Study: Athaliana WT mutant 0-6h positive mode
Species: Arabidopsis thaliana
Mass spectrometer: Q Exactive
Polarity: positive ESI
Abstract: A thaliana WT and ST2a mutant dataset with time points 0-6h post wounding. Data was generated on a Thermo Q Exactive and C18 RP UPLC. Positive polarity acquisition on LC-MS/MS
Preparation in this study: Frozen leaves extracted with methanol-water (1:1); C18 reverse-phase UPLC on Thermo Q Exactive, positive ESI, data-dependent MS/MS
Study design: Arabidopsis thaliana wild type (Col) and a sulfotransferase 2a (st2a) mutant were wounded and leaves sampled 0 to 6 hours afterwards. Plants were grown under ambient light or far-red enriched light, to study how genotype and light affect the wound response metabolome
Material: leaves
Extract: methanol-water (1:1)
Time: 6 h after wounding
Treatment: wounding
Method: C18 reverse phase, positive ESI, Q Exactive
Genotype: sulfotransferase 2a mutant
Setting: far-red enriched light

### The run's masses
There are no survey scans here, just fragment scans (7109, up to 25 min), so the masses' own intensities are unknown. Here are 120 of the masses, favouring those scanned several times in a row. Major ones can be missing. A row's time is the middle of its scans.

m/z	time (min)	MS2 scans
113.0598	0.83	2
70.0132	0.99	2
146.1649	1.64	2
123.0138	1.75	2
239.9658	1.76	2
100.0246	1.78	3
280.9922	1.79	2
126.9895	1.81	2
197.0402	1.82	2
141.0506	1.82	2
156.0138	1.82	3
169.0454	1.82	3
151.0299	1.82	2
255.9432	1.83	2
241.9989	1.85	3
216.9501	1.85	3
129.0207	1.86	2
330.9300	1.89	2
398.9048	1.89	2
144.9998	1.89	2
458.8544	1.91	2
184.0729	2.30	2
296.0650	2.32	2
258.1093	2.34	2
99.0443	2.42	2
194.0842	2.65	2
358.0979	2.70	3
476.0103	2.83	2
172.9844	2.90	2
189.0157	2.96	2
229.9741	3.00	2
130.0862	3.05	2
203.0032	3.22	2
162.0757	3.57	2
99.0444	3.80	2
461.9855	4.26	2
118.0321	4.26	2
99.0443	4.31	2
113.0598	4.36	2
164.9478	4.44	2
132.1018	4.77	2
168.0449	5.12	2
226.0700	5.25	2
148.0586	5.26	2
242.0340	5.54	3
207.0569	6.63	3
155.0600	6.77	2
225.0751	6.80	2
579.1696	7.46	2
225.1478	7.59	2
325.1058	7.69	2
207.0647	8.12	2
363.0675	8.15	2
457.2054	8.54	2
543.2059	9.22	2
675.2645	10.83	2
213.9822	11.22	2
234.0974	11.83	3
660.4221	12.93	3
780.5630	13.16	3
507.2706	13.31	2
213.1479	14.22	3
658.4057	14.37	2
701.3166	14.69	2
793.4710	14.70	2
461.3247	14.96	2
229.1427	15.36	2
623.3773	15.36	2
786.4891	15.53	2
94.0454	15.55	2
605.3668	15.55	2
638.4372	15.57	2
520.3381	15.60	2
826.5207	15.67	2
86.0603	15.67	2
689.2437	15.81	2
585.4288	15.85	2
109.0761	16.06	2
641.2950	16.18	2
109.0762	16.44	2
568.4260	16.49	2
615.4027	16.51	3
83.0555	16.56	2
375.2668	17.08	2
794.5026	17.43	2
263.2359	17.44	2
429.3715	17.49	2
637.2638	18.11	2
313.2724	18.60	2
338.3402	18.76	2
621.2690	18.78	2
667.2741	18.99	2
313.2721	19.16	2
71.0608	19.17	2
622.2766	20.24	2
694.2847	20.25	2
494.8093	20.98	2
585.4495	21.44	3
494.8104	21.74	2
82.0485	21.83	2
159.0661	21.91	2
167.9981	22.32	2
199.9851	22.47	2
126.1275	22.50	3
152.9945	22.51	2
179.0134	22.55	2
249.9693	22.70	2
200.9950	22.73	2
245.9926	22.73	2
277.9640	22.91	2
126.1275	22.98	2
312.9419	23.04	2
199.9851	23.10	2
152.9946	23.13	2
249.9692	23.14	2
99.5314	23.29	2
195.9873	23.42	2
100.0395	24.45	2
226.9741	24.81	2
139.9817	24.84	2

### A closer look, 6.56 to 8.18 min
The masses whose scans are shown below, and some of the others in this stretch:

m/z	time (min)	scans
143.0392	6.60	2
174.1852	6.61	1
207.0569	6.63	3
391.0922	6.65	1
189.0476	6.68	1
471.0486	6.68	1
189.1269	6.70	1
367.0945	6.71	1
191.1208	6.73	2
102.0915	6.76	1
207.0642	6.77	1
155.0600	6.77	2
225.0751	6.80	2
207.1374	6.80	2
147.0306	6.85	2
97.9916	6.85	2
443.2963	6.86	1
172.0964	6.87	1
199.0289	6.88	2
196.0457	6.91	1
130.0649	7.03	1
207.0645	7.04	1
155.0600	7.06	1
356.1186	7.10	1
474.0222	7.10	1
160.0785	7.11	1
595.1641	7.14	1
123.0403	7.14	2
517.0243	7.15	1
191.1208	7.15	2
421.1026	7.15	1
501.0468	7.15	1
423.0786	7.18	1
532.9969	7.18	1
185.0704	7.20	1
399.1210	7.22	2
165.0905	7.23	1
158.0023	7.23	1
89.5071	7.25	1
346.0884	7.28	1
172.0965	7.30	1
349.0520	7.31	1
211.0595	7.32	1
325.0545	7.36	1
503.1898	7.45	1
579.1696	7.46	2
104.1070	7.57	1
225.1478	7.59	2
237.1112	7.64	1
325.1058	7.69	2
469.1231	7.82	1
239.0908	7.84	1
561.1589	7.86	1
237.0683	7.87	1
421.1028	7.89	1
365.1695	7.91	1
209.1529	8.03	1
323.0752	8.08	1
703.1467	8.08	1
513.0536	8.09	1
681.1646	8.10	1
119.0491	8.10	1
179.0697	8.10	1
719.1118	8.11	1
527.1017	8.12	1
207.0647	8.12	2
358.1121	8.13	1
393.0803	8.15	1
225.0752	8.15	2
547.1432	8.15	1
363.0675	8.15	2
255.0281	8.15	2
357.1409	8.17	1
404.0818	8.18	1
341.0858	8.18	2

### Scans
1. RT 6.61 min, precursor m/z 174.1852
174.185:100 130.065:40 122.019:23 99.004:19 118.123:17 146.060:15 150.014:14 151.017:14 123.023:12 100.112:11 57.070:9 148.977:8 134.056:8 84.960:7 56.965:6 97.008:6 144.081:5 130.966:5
C10H24NO+; most likely C10H23NO as [M+H]+. No structure assigned.

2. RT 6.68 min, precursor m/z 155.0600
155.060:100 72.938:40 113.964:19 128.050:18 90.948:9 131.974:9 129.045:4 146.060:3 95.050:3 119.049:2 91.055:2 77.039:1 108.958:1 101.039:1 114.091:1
Composition C10H7N2+; not identified further. May be an in-source fragment.

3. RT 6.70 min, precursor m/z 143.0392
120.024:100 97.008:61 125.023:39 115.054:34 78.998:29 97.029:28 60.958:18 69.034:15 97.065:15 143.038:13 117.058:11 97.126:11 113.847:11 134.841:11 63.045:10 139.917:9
Small ions: 97.065 C6H9O+, 69.034 C4H5O+.

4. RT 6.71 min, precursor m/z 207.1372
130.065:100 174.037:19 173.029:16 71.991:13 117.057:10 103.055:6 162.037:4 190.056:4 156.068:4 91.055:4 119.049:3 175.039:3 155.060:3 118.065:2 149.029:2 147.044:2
Composition C13H19O2+; not identified further. This scan alone may not settle the call. Much of the strong signal is not assigned to this ion.

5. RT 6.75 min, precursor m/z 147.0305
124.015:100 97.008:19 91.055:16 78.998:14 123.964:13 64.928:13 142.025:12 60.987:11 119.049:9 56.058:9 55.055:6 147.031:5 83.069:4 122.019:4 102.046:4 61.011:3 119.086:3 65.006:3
Small ions: 55.055 C4H7+.

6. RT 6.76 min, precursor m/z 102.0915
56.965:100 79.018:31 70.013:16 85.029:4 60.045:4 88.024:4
Best ion formula, uncertain: C5H12NO+. This ion alone may not settle the call. Much of the strong signal is not assigned to this ion.

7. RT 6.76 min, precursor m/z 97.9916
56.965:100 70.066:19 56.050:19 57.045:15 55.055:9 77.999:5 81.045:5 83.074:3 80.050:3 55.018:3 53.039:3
Not annotated.

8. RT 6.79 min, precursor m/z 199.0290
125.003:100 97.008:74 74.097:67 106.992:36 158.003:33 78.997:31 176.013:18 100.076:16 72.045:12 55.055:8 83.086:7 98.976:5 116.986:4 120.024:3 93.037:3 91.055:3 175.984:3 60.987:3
Small ions: 72.045 C3H6NO+, 55.055 C4H7+.

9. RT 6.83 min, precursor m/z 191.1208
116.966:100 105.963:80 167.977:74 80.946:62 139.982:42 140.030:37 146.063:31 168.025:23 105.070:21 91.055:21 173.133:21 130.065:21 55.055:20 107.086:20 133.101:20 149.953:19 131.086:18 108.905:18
Neutral losses: C2H7N to 146.063. Small ions: 55.055 C4H7+.

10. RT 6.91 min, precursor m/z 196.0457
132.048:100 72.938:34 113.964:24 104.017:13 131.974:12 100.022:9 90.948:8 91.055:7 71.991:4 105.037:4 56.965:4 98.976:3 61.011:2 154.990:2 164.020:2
C6H14NO2S2+; most likely C6H13NO2S2 as [M+H]+. No structure assigned.
Peak assignments:
  132.048 C5H10NOS+ (CH4OS lost)
  105.037 C4H9OS+ (C2H5NOS lost)
  104.017 C3H6NOS+ (C3H8OS lost)
  100.022 C4H6NS+
  71.991 C2H2NS+

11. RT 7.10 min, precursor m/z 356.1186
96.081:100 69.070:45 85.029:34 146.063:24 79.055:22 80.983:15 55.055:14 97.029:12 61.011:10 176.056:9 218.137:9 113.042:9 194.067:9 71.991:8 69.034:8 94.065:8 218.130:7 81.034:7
C13H26NO6S2+; most likely C13H25NO6S2 as [M+H]+. No structure assigned. Class: Organooxygen compounds.
Peak assignments:
  146.063 C6H12NOS+
  113.042 C6H9S+
  97.029 C5H5O2+
  96.081 C6H10N+
  94.065 C6H8N+
  85.029 C4H5O2+
  81.034 C5H5O+
  80.983 CH5S2+
  79.055 C6H7+
  71.991 C2H2NS+
  69.070 C5H9+
  69.034 C4H5O+
  61.011 C2H5S+
  55.055 C4H7+
Possible structures for C13H25NO6S2 [M+H]+ (probability):
  5-Methylthiopentyldesulfoglucosinolate, CSCCCCCC(=NO)SC1OC(CO)C(O)C(O)C1O (0.54)
  C[S+]([O-])CCCCCC(=N)SC1OC(CO)C(O)C(O)C1O (0.04)
  other (0.42)

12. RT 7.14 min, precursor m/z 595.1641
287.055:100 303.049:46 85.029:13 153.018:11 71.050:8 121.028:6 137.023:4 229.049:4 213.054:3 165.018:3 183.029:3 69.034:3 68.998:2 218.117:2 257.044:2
Composition C27H31O15+; not identified further. Class: Flavonoids.
Peak assignments:
  287.055 C15H11O6+
  153.018 C7H5O4+
  137.023 C7H5O3+
  121.028 C7H5O2+
  85.029 C4H5O2+
  71.050 C4H7O+

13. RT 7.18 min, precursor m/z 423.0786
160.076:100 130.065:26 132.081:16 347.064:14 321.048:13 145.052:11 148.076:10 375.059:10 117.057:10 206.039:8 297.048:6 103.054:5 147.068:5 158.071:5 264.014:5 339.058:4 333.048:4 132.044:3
Tentative formulas, best first: C17H19N4O5S2+, score 0.18. Small ions: 132.081 C9H10N+, 130.065 C9H8N+, 103.054 C8H7+.

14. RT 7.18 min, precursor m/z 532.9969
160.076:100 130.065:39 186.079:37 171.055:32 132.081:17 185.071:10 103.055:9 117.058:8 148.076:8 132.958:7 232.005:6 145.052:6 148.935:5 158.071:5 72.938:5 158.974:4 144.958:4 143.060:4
Small ions: 132.081 C9H10N+, 130.065 C9H8N+, 103.055 C8H7+.

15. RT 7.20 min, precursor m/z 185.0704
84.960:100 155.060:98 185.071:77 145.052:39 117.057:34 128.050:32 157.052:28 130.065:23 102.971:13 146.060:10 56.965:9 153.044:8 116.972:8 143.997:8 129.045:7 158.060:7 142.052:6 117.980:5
Neutral losses: CH2O to 155.060. Small ions: 130.065 C9H8N+, 129.045 C8H5N2+, 128.050 C9H6N+.

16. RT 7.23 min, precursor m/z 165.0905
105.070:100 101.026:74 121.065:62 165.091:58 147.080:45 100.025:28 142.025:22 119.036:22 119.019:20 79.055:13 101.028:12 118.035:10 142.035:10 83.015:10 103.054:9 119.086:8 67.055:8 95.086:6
C10H13O2+; most likely C10H12O2 as [M+H]+. No structure assigned.
Peak assignments:
  165.091 C10H13O2+ precursor
  147.080 C10H11O+ (H2O lost)
  121.065 C8H9O+ (C2H4O lost)
  119.086 C9H11+ (CH2O2 lost)
  105.070 C8H9+ (C2H4O2 lost)
  103.054 C8H7+ (C2H6O2 lost)
  95.086 C7H11+ (C3H2O2 lost)
  79.055 C6H7+ (C4H6O2 lost)
  67.055 C5H7+ (C5H6O2 lost)
Possible structures for C10H12O2 [M+H]+ (probability):
  1-phenylethyl acetate, CC(=O)OC(C)c1ccccc1 (0.17)
  4-Methylbenzyl acetate, CC(=O)OCc1ccc(C)cc1 (0.06)
  o-Methylbenzyl acetate, CC(=O)OCc1ccccc1C (0.03)
  3-Phenylbutanoic acid, CC(CC(=O)O)c1ccccc1 (0.03)
  other (0.71)

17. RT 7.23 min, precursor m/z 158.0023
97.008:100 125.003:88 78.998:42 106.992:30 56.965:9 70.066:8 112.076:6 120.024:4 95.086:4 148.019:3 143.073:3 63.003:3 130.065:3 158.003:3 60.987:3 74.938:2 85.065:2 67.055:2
No confident match or formula.

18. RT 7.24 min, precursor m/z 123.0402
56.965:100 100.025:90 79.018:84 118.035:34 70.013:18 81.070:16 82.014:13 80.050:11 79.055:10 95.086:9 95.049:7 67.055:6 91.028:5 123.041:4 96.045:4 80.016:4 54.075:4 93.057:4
Unknown.

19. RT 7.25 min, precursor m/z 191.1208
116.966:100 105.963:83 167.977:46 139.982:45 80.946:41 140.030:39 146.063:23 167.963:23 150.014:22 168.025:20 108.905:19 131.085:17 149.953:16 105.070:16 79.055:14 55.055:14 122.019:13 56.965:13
Neutral losses: C2H7N to 146.063. Small ions: 55.055 C4H7+.

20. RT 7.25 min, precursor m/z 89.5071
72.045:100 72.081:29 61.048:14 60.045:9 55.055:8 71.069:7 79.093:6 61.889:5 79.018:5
Not annotated.

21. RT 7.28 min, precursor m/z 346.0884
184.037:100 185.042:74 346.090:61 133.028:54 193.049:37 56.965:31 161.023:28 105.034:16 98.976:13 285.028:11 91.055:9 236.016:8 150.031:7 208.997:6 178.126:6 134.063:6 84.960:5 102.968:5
C15H17NNaO7+; most likely C15H17NO7 as [M+Na]+. No structure assigned.
Peak assignments:
  346.090 C15H17NNaO7+ precursor
  236.016 C8H7NNaO6+
  193.049 C10H9O4+
  185.042 C6H10NaO5+
  184.037 C9H7NNaO2+
  161.023 C9H5O3+
  150.031 C9H5NNa+
  133.028 C8H5O2+
  105.034 C7H5O+
  91.055 C7H7+

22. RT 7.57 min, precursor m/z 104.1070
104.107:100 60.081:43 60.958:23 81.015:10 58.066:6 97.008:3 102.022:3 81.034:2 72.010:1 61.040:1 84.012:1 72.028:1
Best ion formula, uncertain: C5H14NO+. This spectrum alone may not be enough to confirm it.
Peak assignments:
  104.107 C5H14NO+ precursor
  60.081 C3H10N+ (C2H4O lost)
  58.066 C3H8N+ (C2H6O lost)
Possible structures for C5H14NO [M]+ (probability):
  Choline, C[N+](C)(C)CCO (0.41)
  other (0.59)

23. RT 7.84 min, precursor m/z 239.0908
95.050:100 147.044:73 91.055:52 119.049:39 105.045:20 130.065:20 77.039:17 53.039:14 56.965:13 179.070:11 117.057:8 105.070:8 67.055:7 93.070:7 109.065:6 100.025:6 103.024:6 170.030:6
C12H15O5+; most likely C12H14O5 as [M+H]+. No structure assigned.
Peak assignments:
  179.070 C10H11O3+ (C2H4O2 lost)
  147.044 C9H7O2+ (C3H8O3 lost)
  119.049 C8H7O+
  109.065 C7H9O+
  105.070 C8H9+
  95.050 C6H7O+
  93.070 C7H9+
  91.055 C7H7+
  77.039 C6H5+
  67.055 C5H7+
  53.039 C4H5+

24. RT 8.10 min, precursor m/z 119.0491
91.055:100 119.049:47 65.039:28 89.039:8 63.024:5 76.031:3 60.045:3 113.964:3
Composition C8H7O+; not identified further.
Peak assignments:
  119.049 C8H7O+ precursor
  91.055 C7H7+ (CO lost)
  89.039 C7H5+ (CH2O lost)
  65.039 C5H5+ (C3H2O lost)
  63.024 C5H3+ (C3H4O lost)

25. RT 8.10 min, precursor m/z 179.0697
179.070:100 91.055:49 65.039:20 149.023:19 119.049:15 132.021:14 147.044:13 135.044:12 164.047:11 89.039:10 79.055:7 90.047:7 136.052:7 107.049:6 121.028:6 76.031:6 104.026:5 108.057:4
Composition C10H11O3+; not identified further.
Peak assignments:
  179.070 C10H11O3+ precursor
  164.047 C9H8O3+•
  149.023 C8H5O3+ (C2H6 lost)
  147.044 C9H7O2+ (CH4O lost)
  136.052 C8H8O2+•
  135.044 C8H7O2+ (C2H4O lost)
  121.028 C7H5O2+ (C3H6O lost)
  119.049 C8H7O+ (C2H4O2 lost)
  107.049 C7H7O+ (C3H4O2 lost)
  91.055 C7H7+ (C3H4O3 lost)
  90.047 C7H6+•
  89.039 C7H5+ (C3H6O3 lost)
  79.055 C6H7+
  76.031 C6H4+•
  65.039 C5H5+

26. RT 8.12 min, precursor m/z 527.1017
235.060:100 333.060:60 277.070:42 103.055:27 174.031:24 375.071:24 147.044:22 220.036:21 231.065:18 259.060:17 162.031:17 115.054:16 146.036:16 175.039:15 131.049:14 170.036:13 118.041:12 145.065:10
Ion C22H23O15+; neutral C22H22O15, RDBE 12; structure open.
Peak assignments:
  375.071 C18H15O9+
  333.060 C16H13O8+
  277.070 C14H13O6+
  259.060 C14H11O5+
  235.060 C12H11O5+
  231.065 C13H11O4+
  220.036 C11H8O5+•
  175.039 C10H7O3+
  174.031 C10H6O3+•
  170.036 C11H6O2+•
  162.031 C9H6O3+•
  147.044 C9H7O2+
  146.036 C9H6O2+•
  145.065 C10H9O+
  131.049 C9H7O+
  118.041 C8H6O+•
  115.054 C9H7+
  103.055 C8H7+

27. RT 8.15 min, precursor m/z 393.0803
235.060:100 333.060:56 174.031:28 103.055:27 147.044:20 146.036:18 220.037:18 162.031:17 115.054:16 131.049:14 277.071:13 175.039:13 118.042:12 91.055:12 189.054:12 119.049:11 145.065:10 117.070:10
Best ion formula, uncertain: C18H17O10+.
Peak assignments:
  333.060 C16H13O8+ (C2H4O2 lost)
  277.071 C14H13O6+
  235.060 C12H11O5+
  220.037 C11H8O5+•
  189.054 C11H9O3+
  175.039 C10H7O3+
  174.031 C10H6O3+•
  162.031 C9H6O3+•
  147.044 C9H7O2+
  146.036 C9H6O2+•
  145.065 C10H9O+
  131.049 C9H7O+
  119.049 C8H7O+
  118.042 C8H6O+•
  117.070 C9H9+
  115.054 C9H7+
  103.055 C8H7+
  91.055 C7H7+

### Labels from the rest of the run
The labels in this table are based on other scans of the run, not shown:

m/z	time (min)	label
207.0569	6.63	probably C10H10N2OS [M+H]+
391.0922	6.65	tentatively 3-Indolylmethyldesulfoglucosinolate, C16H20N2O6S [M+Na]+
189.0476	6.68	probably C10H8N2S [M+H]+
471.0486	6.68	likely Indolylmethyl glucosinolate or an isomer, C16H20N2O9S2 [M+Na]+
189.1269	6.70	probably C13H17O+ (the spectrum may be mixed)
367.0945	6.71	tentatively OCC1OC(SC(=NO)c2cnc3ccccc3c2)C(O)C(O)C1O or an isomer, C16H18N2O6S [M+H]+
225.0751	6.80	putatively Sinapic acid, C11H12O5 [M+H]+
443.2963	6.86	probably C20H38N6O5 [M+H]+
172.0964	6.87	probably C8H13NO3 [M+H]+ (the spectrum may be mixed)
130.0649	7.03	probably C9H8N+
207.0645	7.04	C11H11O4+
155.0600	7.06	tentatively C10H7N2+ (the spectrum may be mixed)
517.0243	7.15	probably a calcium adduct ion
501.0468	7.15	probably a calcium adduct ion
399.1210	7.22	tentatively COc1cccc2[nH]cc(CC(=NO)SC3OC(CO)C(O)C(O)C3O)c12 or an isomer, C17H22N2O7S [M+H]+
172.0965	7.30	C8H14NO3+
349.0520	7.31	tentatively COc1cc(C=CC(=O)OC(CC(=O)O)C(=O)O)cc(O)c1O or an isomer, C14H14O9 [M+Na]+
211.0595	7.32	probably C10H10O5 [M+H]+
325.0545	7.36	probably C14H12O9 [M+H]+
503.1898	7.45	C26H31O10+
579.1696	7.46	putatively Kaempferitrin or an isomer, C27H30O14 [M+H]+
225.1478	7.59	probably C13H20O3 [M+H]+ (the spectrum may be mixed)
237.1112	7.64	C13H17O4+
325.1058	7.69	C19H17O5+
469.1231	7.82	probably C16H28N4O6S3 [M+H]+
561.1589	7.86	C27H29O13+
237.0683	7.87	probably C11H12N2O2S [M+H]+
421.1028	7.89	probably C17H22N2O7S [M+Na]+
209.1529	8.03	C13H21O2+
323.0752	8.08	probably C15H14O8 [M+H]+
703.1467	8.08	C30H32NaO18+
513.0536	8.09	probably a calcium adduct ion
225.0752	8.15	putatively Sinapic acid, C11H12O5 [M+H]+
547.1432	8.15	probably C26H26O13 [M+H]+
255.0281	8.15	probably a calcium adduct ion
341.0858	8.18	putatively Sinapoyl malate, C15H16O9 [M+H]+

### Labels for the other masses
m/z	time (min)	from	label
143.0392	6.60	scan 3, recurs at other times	unassigned (perhaps background, or a peak's tail)
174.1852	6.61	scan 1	probably C10H23NO [M+H]+
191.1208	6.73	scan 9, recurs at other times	unassigned (perhaps background, or a peak's tail)
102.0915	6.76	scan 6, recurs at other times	tentatively C5H12NO+ (the spectrum may be mixed) (perhaps background, or a peak's tail)
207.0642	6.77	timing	probably [M+H-H2O]+ of the molecule that gives 225.0751 (putatively Sinapic acid)
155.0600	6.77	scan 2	probably C10H7N2+
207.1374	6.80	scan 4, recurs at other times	probably C13H19O2+ (the spectrum may be mixed) (perhaps background, or a peak's tail)
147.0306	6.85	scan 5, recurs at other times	unassigned (perhaps background, or a peak's tail)
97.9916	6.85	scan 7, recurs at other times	unassigned (perhaps background, or a peak's tail)
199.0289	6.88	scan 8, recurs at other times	unassigned (perhaps background, or a peak's tail)
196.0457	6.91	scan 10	probably C6H13NO2S2 [M+H]+
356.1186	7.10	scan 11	probably C13H25NO6S2 [M+H]+
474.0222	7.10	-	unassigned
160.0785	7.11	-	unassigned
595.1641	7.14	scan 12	C27H31O15+
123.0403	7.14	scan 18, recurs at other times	unassigned (perhaps background, or a peak's tail)
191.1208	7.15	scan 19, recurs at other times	unassigned (perhaps background, or a peak's tail)
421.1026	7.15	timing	probably [M+Na]+ of the molecule that gives 399.1210 (C17H22N2O7S)
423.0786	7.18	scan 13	unassigned
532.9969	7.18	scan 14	unassigned
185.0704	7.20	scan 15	unassigned
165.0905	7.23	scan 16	probably C10H12O2 [M+H]+
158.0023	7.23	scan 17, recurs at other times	unassigned (perhaps background, or a peak's tail)
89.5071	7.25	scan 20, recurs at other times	unassigned (perhaps background, or a peak's tail)
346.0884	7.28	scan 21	probably C15H17NO7 [M+Na]+
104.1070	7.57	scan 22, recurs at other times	tentatively C5H14NO+ (perhaps background, or a peak's tail)
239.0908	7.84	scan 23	probably C12H14O5 [M+H]+
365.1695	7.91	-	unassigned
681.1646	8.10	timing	probably [2M+H]+ of the molecule that gives 341.0858 (putatively Sinapoyl malate)
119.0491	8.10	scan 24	C8H7O+
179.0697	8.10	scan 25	C10H11O3+
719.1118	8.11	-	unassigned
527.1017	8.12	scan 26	C22H23O15+
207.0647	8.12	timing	probably [M+H-H2O]+ of the molecule that gives 225.0752 (putatively Sinapic acid)
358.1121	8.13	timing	probably [M+NH4]+ of the molecule that gives 341.0858 (putatively Sinapoyl malate)
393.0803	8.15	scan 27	tentatively C18H17O10+
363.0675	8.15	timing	probably [M+Na]+ of the molecule that gives 341.0858 (putatively Sinapoyl malate)
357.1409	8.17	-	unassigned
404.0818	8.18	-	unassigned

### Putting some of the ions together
- At 6.80 min, 2 masses probably come from one molecule, putatively Sinapic acid (C11H12O5): 225.0751 [M+H]+ and 207.0642 [M+H-H2O]+.
- At 7.22 min, 2 masses probably come from one molecule, tentatively COc1cccc2[nH]cc(CC(=NO)SC3OC(CO)C(O)C(O)C3O)c12 or an isomer (C17H22N2O7S): 399.1210 [M+H]+ and 421.1026 [M+Na]+.
- At 8.15 min, 2 masses probably come from one molecule, putatively Sinapic acid (C11H12O5): 225.0752 [M+H]+ and 207.0647 [M+H-H2O]+.
- At 8.18 min, 4 masses probably come from one molecule, putatively Sinapoyl malate (C15H16O9): 341.0858 [M+H]+, 363.0675 [M+Na]+, 358.1121 [M+NH4]+ and 681.1646 [2M+H]+.